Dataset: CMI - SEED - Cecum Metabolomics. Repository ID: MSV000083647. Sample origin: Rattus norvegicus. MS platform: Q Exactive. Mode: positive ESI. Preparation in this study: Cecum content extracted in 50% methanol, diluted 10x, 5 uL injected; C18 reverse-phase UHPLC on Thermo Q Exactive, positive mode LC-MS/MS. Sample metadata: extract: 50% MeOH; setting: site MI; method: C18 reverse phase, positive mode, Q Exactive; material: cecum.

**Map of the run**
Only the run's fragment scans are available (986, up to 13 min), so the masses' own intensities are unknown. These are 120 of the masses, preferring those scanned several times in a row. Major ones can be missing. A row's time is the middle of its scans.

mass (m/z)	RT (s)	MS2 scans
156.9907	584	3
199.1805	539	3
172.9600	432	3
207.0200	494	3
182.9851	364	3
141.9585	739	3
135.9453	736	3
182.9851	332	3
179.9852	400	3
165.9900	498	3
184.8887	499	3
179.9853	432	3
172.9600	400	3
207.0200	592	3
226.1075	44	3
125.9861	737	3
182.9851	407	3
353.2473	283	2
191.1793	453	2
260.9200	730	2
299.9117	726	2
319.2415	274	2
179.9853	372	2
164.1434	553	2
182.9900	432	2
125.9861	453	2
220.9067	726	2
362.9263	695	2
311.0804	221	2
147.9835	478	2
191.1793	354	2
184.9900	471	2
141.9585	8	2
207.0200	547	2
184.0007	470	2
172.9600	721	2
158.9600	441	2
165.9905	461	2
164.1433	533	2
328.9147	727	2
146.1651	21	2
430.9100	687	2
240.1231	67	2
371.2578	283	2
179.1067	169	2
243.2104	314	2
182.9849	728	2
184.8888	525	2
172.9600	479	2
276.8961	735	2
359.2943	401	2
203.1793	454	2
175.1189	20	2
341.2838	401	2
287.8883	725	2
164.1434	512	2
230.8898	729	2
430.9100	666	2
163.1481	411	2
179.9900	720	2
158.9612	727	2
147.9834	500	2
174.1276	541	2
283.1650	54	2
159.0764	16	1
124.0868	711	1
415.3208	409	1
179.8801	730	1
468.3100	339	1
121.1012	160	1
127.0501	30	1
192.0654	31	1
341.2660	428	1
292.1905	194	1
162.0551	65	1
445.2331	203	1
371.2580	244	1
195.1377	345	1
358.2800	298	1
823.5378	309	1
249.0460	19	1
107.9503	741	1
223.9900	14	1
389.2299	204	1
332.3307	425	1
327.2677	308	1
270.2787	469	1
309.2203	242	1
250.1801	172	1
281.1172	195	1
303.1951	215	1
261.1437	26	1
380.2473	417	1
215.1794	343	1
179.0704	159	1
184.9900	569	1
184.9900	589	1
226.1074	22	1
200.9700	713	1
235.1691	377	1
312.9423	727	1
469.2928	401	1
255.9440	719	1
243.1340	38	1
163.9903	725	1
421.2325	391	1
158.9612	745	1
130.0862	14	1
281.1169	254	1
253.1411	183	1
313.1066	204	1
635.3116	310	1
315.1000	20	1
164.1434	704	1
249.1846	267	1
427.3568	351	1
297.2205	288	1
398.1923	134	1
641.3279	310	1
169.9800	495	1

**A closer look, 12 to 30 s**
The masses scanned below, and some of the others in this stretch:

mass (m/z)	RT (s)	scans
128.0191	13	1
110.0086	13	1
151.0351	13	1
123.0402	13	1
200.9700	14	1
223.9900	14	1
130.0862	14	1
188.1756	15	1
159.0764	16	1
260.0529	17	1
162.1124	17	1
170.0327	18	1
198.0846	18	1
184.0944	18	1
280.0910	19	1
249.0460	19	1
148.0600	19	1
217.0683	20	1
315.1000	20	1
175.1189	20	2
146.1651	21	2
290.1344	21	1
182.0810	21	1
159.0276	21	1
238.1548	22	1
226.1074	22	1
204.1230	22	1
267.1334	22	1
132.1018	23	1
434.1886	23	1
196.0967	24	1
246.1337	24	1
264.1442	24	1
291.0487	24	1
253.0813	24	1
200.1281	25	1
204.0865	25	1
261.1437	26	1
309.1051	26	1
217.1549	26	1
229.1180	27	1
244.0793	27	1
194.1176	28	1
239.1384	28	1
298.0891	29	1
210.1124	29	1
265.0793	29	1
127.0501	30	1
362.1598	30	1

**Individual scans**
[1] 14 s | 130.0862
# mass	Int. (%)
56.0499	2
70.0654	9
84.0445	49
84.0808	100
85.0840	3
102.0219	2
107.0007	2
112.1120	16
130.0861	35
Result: Composition C6H12NO2+; not identified further.
Peaks:
  70.0654 C4H8N+
  84.0445 C4H6NO+
  84.0808 C5H10N+
  130.0861 precursor

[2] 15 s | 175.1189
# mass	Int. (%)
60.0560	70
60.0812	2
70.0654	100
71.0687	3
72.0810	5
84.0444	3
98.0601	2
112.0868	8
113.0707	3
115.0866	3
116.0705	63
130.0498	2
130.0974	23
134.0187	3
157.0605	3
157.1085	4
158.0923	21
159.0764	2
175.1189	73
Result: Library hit: Arginine; C6H14N4O2; [M+H]+; N=C(N)NCCCC(N)C(=O)O. No standard was run, so an isomer is possible.
Peaks:
  70.0654 C4H8N+
  72.0810 C4H10N+
  112.0868 C5H10N3+
  113.0707 C5H9N2O+
  115.0866 C5H11N2O+
  116.0705 C5H10NO2+ from *CCCC(N)C(=O)O
  130.0974 C5H12N3O+
  157.1085 C6H13N4O+
  158.0923 C6H12N3O2+
  175.1189 precursor

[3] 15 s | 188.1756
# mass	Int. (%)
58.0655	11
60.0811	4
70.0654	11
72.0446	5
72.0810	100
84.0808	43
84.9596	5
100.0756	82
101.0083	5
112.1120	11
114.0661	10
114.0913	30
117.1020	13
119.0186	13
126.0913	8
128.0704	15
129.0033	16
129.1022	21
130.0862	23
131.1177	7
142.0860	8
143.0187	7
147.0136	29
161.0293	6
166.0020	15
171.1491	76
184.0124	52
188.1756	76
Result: [M+H]+ of C9H21N3O. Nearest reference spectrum N1-Acetylspermidine, CC(=O)NCCCNCCCCN; the fit is partial, so an isomer is as likely.
Peaks:
  58.0655 C3H8N+
  60.0811 C3H10N+
  70.0654 C4H8N+
  72.0446 C3H6NO+
  72.0810 C4H10N+
  84.0808 C5H10N+
  100.0756 C5H10NO+
  112.1120 C7H14N+
  114.0913 C6H12NO+
  117.1020 C5H13N2O+
  129.1022 C6H13N2O+
  131.1177 C6H15N2O+
  171.1491 C9H19N2O+
  188.1756 precursor

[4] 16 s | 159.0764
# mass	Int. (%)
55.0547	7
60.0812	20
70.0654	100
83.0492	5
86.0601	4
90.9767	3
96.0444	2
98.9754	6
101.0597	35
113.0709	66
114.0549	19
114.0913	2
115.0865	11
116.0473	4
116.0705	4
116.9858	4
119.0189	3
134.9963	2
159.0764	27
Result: Composition C6H11N2O3+; not identified further.
Peaks:
  55.0547 C4H7+
  60.0812 C3H10N+
  70.0654 C4H8N+
  83.0492 C5H7O+
  86.0601 C4H8NO+
  101.0597 C5H9O2+
  113.0709 C5H9N2O+
  114.0549 C5H8NO2+
  115.0865 C5H11N2O+
  116.0705 C5H10NO2+
  159.0764 precursor

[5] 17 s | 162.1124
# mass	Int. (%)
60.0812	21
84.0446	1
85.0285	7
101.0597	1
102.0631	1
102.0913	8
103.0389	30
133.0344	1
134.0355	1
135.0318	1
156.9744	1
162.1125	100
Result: Composition C7H16NO3+; not identified further.
Peaks:
  60.0812 C3H10N+
  85.0285 C4H5O2+
  102.0913 C5H12NO+
  103.0389 C4H7O3+
  162.1125 precursor

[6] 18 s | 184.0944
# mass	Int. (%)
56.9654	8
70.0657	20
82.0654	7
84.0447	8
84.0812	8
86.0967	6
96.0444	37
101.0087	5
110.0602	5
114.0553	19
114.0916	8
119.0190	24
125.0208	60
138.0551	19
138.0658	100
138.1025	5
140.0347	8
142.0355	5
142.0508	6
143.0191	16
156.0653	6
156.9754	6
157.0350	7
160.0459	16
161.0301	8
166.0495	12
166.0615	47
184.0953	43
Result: [M+Na]+ of C7H15NO3; best candidate, uncertain: Carnitine, C[N+](C)(C)CC(O)CC(=O)O.
Peaks:
  70.0657 C4H8N+
  82.0654 C5H8N+
  84.0447 C4H6NO+
  84.0812 C5H10N+
  86.0967 C5H12N+
  96.0444 C5H6NO+
  110.0602 C6H8NO+
  114.0553 C5H8NO2+
  114.0916 C6H12NO+
  125.0208 C4H6NaO3+
  184.0953 precursor
Ranked candidates for C7H16NO3 [M+Na]+:
  53% Carnitine, C[N+](C)(C)CC(O)CC(=O)O
  47% something else

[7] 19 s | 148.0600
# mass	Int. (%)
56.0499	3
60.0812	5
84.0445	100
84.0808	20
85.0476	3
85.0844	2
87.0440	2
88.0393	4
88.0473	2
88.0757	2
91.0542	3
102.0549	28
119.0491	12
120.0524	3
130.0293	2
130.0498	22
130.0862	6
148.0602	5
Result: Formula C5H9NO4, ion [M+H]+. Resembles glutamic acid (NC(CCC(=O)O)C(=O)O) but not peak for peak; possibly an isomer.
Peaks:
  56.0499 C3H6N+
  84.0445 C4H6NO+
  102.0549 C4H8NO2+
  130.0498 C5H8NO3+
  148.0602 precursor

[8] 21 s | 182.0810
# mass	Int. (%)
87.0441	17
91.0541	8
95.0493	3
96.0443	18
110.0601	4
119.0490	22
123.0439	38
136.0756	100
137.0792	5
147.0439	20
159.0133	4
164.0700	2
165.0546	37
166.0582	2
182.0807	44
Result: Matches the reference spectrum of Tyrosine. Formula C9H11NO3, ion [M+H]+, structure NC(Cc1ccc(O)cc1)C(=O)O.
Peaks:
  91.0541 C7H7+
  95.0493 C6H7O+
  119.0490 C8H7O+
  123.0439 C7H7O2+
  136.0756 C8H10NO+
  147.0439 C9H7O2+
  165.0546 C9H9O3+
  182.0807 precursor

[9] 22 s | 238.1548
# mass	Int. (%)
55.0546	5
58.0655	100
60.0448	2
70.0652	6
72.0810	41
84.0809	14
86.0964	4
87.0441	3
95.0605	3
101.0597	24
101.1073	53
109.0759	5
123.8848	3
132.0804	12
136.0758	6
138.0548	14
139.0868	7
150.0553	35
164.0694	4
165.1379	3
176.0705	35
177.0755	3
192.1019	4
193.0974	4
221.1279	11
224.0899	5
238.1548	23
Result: Composition C12H20N3O2+; not identified further.
Peaks:
  55.0546 C4H7+
  58.0655 C3H8N+
  70.0652 C4H8N+
  72.0810 C4H10N+
  84.0809 C5H10N+
  86.0964 C5H12N+
  101.0597 C5H9O2+
  101.1073 C5H13N2+
  109.0759 C6H9N2+
  132.0804 C9H10N+
  136.0758 C8H10NO+
  138.0548 C7H8NO2+
  139.0868 C7H11N2O+
  150.0553 C8H8NO2+
  192.1019 C11H14NO2+
  193.0974 C10H13N2O2+
  221.1279 C12H17N2O2+
  238.1548 precursor

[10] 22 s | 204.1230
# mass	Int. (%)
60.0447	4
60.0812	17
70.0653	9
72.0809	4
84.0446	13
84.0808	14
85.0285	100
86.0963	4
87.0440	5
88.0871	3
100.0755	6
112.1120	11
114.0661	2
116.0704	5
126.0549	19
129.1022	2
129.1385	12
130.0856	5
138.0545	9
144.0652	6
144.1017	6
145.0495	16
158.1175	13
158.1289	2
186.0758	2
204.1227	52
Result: Composition C9H18NO4+; not identified further.
Peaks:
  60.0812 C3H10N+
  70.0653 C4H8N+
  84.0446 C4H6NO+
  84.0808 C5H10N+
  85.0285 C4H5O2+
  86.0963 C5H12N+
  87.0440 C4H7O2+
  100.0755 C5H10NO+
  112.1120 C7H14N+
  116.0704 C5H10NO2+
  126.0549 C6H8NO2+
  130.0856 C6H12NO2+
  138.0545 C7H8NO2+
  144.0652 C6H10NO3+
  144.1017 C7H14NO2+
  145.0495 C6H9O4+
  158.1175 C8H16NO2+
  204.1227 precursor

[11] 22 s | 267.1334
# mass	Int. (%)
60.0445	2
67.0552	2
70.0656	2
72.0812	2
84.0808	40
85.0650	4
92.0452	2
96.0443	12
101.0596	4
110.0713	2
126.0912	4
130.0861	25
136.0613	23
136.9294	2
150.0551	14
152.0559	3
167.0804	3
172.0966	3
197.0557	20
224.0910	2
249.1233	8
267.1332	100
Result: Composition C13H19N2O4+; not identified further. Another ion of the same compound would help confirm this.
Peaks:
  60.0445 C2H6NO+
  70.0656 C4H8N+
  72.0812 C4H10N+
  84.0808 C5H10N+
  85.0650 C5H9O+
  96.0443 C5H6NO+
  101.0596 C5H9O2+
  126.0912 C7H12NO+
  130.0861 C6H12NO2+
  136.0613 C4H10NO4+
  150.0551 C8H8NO2+
  172.0966 C8H14NO3+
  197.0557 C8H9N2O4+
  224.0910 C11H14NO4+
  249.1233 C13H17N2O3+
  267.1332 precursor

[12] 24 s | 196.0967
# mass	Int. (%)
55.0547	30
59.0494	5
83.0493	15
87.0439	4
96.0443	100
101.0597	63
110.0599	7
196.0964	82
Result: Composition C10H14NO3+; not identified further.
Peaks:
  55.0547 C4H7+
  59.0494 C3H7O+
  83.0493 C5H7O+
  87.0439 C4H7O2+
  96.0443 C5H6NO+
  101.0597 C5H9O2+
  110.0599 C6H8NO+
  196.0964 precursor
Ranked candidates for C10H13NO3 [M+H]+:
  14% 5-(4-oxo-1-pyridinyl)pentanoic acid, O=C(O)CCCCn1ccc(=O)cc1
  3% O=C([O-])CCCC[n+]1cccc(O)c1 (in silico)
  83% something else

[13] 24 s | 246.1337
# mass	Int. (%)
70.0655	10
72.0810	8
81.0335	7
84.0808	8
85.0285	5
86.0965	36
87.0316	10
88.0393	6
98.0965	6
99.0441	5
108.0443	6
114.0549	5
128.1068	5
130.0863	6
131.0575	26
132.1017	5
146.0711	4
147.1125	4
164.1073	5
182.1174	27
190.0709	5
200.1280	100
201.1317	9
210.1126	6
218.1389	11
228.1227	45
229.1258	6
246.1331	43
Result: Composition C11H20NO5+; not identified further.
Peaks:
  70.0655 C4H8N+
  72.0810 C4H10N+
  81.0335 C5H5O+
  84.0808 C5H10N+
  85.0285 C4H5O2+
  86.0965 C5H12N+
  88.0393 C3H6NO2+
  98.0965 C6H12N+
  99.0441 C5H7O2+
  108.0443 C6H6NO+
  114.0549 C5H8NO2+
  128.1068 C7H14NO+
  130.0863 C6H12NO2+
  132.1017 C6H14NO2+
  164.1073 C10H14NO+
  182.1174 C10H16NO2+
  190.0709 C7H12NO5+
  200.1280 C10H18NO3+
  210.1126 C11H16NO3+
  218.1389 C10H20NO4+
  228.1227 C11H18NO4+
  246.1331 precursor

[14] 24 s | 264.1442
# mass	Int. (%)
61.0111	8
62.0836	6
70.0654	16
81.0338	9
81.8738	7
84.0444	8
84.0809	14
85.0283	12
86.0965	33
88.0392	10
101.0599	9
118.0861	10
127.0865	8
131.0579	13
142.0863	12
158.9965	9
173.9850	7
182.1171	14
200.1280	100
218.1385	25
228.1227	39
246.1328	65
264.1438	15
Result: Ion C11H22NO6+, likely [M+H]+ of C11H21NO6; structure open. Class: Carboxylic acids and derivatives.
Peaks:
  70.0654 C4H8N+
  81.0338 C5H5O+
  84.0444 C4H6NO+
  84.0809 C5H10N+
  85.0283 C4H5O2+
  86.0965 C5H12N+
  88.0392 C3H6NO2+
  101.0599 C5H9O2+
  118.0861 C5H12NO2+
  142.0863 C7H12NO2+
  182.1171 C10H16NO2+
  200.1280 C10H18NO3+
  218.1385 C10H20NO4+
  228.1227 C11H18NO4+
  246.1328 C11H20NO5+
  264.1438 precursor
Ranked candidates for C11H21NO6 [M+H]+:
  42% CC(C)CC(NCC(=O)C(O)C(O)CO)C(=O)O
  6% CC(C)CC(NCC1(O)OCC(O)C1O)C(=O)O (in silico)
  4% CCC(C)C(NCC(=O)C(O)C(O)CO)C(=O)O
  48% something else

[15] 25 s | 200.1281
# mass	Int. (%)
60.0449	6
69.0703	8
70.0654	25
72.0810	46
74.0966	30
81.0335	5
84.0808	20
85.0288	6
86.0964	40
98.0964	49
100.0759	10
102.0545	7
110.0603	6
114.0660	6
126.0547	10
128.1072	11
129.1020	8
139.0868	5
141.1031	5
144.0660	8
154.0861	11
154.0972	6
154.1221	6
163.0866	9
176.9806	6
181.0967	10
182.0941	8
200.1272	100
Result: Composition C10H18NO3+; not identified further.
Peaks:
  60.0449 C2H6NO+
  69.0703 C5H9+
  70.0654 C4H8N+
  72.0810 C4H10N+
  74.0966 C4H12N+
  81.0335 C5H5O+
  84.0808 C5H10N+
  85.0288 C4H5O2+
  86.0964 C5H12N+
  98.0964 C6H12N+
  100.0759 C5H10NO+
  102.0545 C4H8NO2+
  110.0603 C6H8NO+
  126.0547 C6H8NO2+
  128.1072 C7H14NO+
  144.0660 C6H10NO3+
  154.0861 C8H12NO2+
  154.1221 C9H16NO+
  182.0941 C10H14O3+•
  200.1272 precursor

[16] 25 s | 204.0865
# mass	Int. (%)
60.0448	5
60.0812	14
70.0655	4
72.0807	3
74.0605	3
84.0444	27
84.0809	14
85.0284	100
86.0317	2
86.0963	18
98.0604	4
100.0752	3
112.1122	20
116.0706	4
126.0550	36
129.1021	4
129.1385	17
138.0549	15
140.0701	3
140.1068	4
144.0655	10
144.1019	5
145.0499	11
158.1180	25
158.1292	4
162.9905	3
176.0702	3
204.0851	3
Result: Composition C8H14NO5+; not identified further.
Peaks:
  60.0448 C2H6NO+
  60.0812 C3H10N+
  70.0655 C4H8N+
  84.0444 C4H6NO+
  84.0809 C5H10N+
  85.0284 C4H5O2+
  86.0963 C5H12N+
  98.0604 C5H8NO+
  116.0706 C5H10NO2+
  126.0550 C6H8NO2+
  138.0549 C7H8NO2+
  144.0655 C6H10NO3+
  145.0499 C6H9O4+
  204.0851 precursor
Ranked candidates for C8H13NO5 [M+H]+:
  5% CC1=NC2C(O1)OC(CO)C(O)C2O
  4% N2-Acetyl-aminoadipate, CC(=O)NC(CCCC(=O)O)C(=O)O
  4% CC(=O)NC1C2OCC(O2)C(O)C1O
  87% something else

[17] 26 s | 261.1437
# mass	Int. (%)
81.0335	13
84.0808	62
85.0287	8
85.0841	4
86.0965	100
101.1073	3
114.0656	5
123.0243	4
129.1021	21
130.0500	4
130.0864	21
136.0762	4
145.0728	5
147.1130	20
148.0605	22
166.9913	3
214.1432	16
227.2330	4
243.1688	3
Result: Level 3: C11H20N2O5 | [M+H]+ | Leu-Glu or isomer | CC(C)CC(N)C(=O)NC(CCC(=O)O)C(=O)O.
Peaks:
  84.0808 C5H10N+
  85.0287 C4H5O2+
  86.0965 C5H12N+
  129.1021 C6H13N2O+
  130.0500 C5H8NO3+
  130.0864 C6H12NO2+
  136.0762 C8H10NO+
  147.1130 C6H15N2O2+
  148.0605 C5H10NO4+

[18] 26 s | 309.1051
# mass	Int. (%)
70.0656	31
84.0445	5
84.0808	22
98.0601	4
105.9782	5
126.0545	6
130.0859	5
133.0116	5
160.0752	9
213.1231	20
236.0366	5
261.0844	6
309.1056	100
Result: Small ions: 130.0859 C6H12NO2+, 126.0545 C6H8NO2+, 98.0601 C5H8NO+, 84.0808 C5H10N+, 84.0445 C4H6NO+, 70.0656 C4H8N+.

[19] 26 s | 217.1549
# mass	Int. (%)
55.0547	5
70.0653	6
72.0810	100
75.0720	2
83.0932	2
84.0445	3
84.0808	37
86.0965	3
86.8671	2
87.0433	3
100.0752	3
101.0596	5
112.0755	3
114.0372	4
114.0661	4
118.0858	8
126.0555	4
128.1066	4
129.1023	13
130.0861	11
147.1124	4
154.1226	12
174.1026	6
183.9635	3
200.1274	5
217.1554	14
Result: Ion C10H21N2O3+, likely [M+H]+ of C10H20N2O3; structure open. Class: Carboxylic acids and derivatives.
Peaks:
  55.0547 C4H7+
  70.0653 C4H8N+
  72.0810 C4H10N+
  84.0808 C5H10N+
  101.0596 C5H9O2+
  118.0858 C5H12NO2+
  129.1023 C6H13N2O+
  130.0861 C6H12NO2+
  154.1226 C9H16NO+
  200.1274 C10H18NO3+
  217.1554 precursor

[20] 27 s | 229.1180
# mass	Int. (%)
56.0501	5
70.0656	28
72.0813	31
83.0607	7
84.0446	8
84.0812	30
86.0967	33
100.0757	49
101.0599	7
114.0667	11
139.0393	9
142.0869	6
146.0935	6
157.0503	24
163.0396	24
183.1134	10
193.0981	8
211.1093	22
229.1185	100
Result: Composition C10H17N2O4+; not identified further. Class: Carboxylic acids and derivatives.
Peaks:
  56.0501 C3H6N+
  70.0656 C4H8N+
  72.0813 C4H10N+
  83.0607 C4H7N2+
  84.0446 C4H6NO+
  84.0812 C5H10N+
  86.0967 C5H12N+
  100.0757 C5H10NO+
  101.0599 C5H9O2+
  139.0393 C7H7O3+
  142.0869 C7H12NO2+
  157.0503 C7H9O4+
  183.1134 C9H15N2O2+
  193.0981 C10H13N2O2+
  229.1185 precursor

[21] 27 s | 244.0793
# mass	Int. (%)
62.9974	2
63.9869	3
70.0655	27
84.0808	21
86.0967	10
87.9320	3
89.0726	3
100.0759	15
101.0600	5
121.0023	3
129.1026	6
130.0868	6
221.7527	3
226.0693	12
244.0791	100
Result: Tentative composition C8H15NNaO6+.
Peaks:
  70.0655 C4H8N+
  84.0808 C5H10N+
  86.0967 C5H12N+
  100.0759 C5H10NO+
  101.0600 C5H9O2+
  130.0868 C6H12NO2+
  226.0693 C8H13NNaO5+
  244.0791 precursor

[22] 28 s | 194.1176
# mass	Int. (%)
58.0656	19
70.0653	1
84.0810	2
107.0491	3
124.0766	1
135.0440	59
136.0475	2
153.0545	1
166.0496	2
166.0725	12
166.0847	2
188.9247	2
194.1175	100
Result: [M]+ of C11H16NO2; best candidate, uncertain: (4-carboxyphenyl)methyl-trimethylazanium, C[N+](C)(C)Cc1ccc(C(=O)O)cc1.
Peaks:
  58.0656 C3H8N+
  107.0491 C7H7O+
  135.0440 C8H7O2+
  194.1175 precursor
Ranked candidates for C11H16NO2 [M]+:
  56% (4-carboxyphenyl)methyl-trimethylazanium, C[N+](C)(C)Cc1ccc(C(=O)O)cc1
  6% (3-carboxyphenyl)methyl-trimethylazanium, C[N+](C)(C)Cc1cccc(C(=O)O)c1
  38% something else

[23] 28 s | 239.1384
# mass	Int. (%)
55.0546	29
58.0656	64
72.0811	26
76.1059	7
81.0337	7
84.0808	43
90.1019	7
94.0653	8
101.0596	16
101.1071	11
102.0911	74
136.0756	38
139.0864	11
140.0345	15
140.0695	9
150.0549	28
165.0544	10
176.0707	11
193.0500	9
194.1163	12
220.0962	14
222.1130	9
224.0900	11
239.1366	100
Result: Losses from the precursor: NH3 to 222.1130, CH3NO to 194.1163. Candidate ion formulas, none certain: C12H19N2O3+ 0.83. Top candidate: [M+H]+ of C12H18N2O3. Under C12H19N2O3+: assigned ions: 222.1130 C12H16NO3+, 176.0707 C10H10NO2+, 165.0544 C9H9O3+, 150.0549 C8H8NO2+, 140.0345 C6H6NO3+, 139.0864 C7H11N2O+, 136.0756 C8H10NO+, 102.0911 C5H12NO+, 101.1071 C5H13N2+, 101.0596 C5H9O2+, 94.0653 C6H8N+, 84.0808 C5H10N+, 81.0337 C5H5O+, 72.0811 C4H10N+, 58.0656 C3H8N+, 55.0546 C4H7+.

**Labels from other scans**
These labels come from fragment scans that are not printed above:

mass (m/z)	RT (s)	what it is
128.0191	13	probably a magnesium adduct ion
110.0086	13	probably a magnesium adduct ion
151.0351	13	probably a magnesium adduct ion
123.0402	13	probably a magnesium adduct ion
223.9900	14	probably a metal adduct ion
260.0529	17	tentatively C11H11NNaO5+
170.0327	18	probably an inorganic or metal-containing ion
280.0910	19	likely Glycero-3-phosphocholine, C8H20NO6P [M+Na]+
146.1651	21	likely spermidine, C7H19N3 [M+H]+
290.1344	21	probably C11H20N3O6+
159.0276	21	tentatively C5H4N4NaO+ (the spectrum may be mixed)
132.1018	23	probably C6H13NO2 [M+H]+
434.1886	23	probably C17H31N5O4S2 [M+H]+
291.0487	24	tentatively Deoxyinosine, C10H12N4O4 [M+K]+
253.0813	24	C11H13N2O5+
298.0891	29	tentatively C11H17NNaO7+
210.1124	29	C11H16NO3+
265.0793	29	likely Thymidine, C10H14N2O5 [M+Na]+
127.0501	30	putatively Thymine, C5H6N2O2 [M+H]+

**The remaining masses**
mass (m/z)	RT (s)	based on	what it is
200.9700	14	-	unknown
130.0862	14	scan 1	C6H12NO2+
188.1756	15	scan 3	tentatively N1-Acetylspermidine or an isomer, C9H21N3O [M+H]+
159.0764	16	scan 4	C6H11N2O3+
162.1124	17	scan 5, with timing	probably [M+H]+ of the molecule that gives 184.0944 (tentatively Carnitine)
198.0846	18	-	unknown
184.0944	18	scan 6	tentatively Carnitine, C7H15NO3 [M+Na]+
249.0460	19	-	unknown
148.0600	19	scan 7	tentatively glutamic acid or an isomer, C5H9NO4 [M+H]+
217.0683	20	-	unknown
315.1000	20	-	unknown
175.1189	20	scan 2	putatively Arginine, C6H14N4O2 [M+H]+
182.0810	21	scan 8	putatively Tyrosine, C9H11NO3 [M+H]+
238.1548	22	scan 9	C12H20N3O2+
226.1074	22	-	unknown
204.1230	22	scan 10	C9H18NO4+
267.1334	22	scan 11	probably C13H19N2O4+
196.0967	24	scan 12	C10H14NO3+
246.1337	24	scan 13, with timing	probably [M+H-H2O]+ of the molecule that gives 264.1442 (C11H21NO6)
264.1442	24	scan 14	probably C11H21NO6 [M+H]+
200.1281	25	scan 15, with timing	probably [M+H-NH3]+ of the molecule that gives 217.1549 (C10H20N2O3)
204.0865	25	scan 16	C8H14NO5+
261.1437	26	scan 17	tentatively Leu-Glu or an isomer, C11H20N2O5 [M+H]+
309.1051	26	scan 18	unknown
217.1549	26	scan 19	probably C10H20N2O3 [M+H]+
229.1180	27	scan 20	C10H17N2O4+
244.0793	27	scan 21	tentatively C8H15NNaO6+
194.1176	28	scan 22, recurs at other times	tentatively (4-carboxyphenyl)methyl-trimethylazanium, C11H16NO2 [M]+, usually a lab contaminant (perhaps background, or a peak's tail)
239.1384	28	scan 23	unknown
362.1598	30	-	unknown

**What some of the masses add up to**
- At 18 s, 2 masses probably come from one molecule, tentatively Carnitine (C7H15NO3): 184.0944 [M+Na]+ and 162.1124 [M+H]+.
- At 24 s, 2 masses probably come from one molecule, C11H21NO6: 264.1442 [M+H]+ and 246.1337 [M+H-H2O]+.
- At 26 s, 2 masses probably come from one molecule, C10H20N2O3: 217.1549 [M+H]+ and 200.1281 [M+H-NH3]+.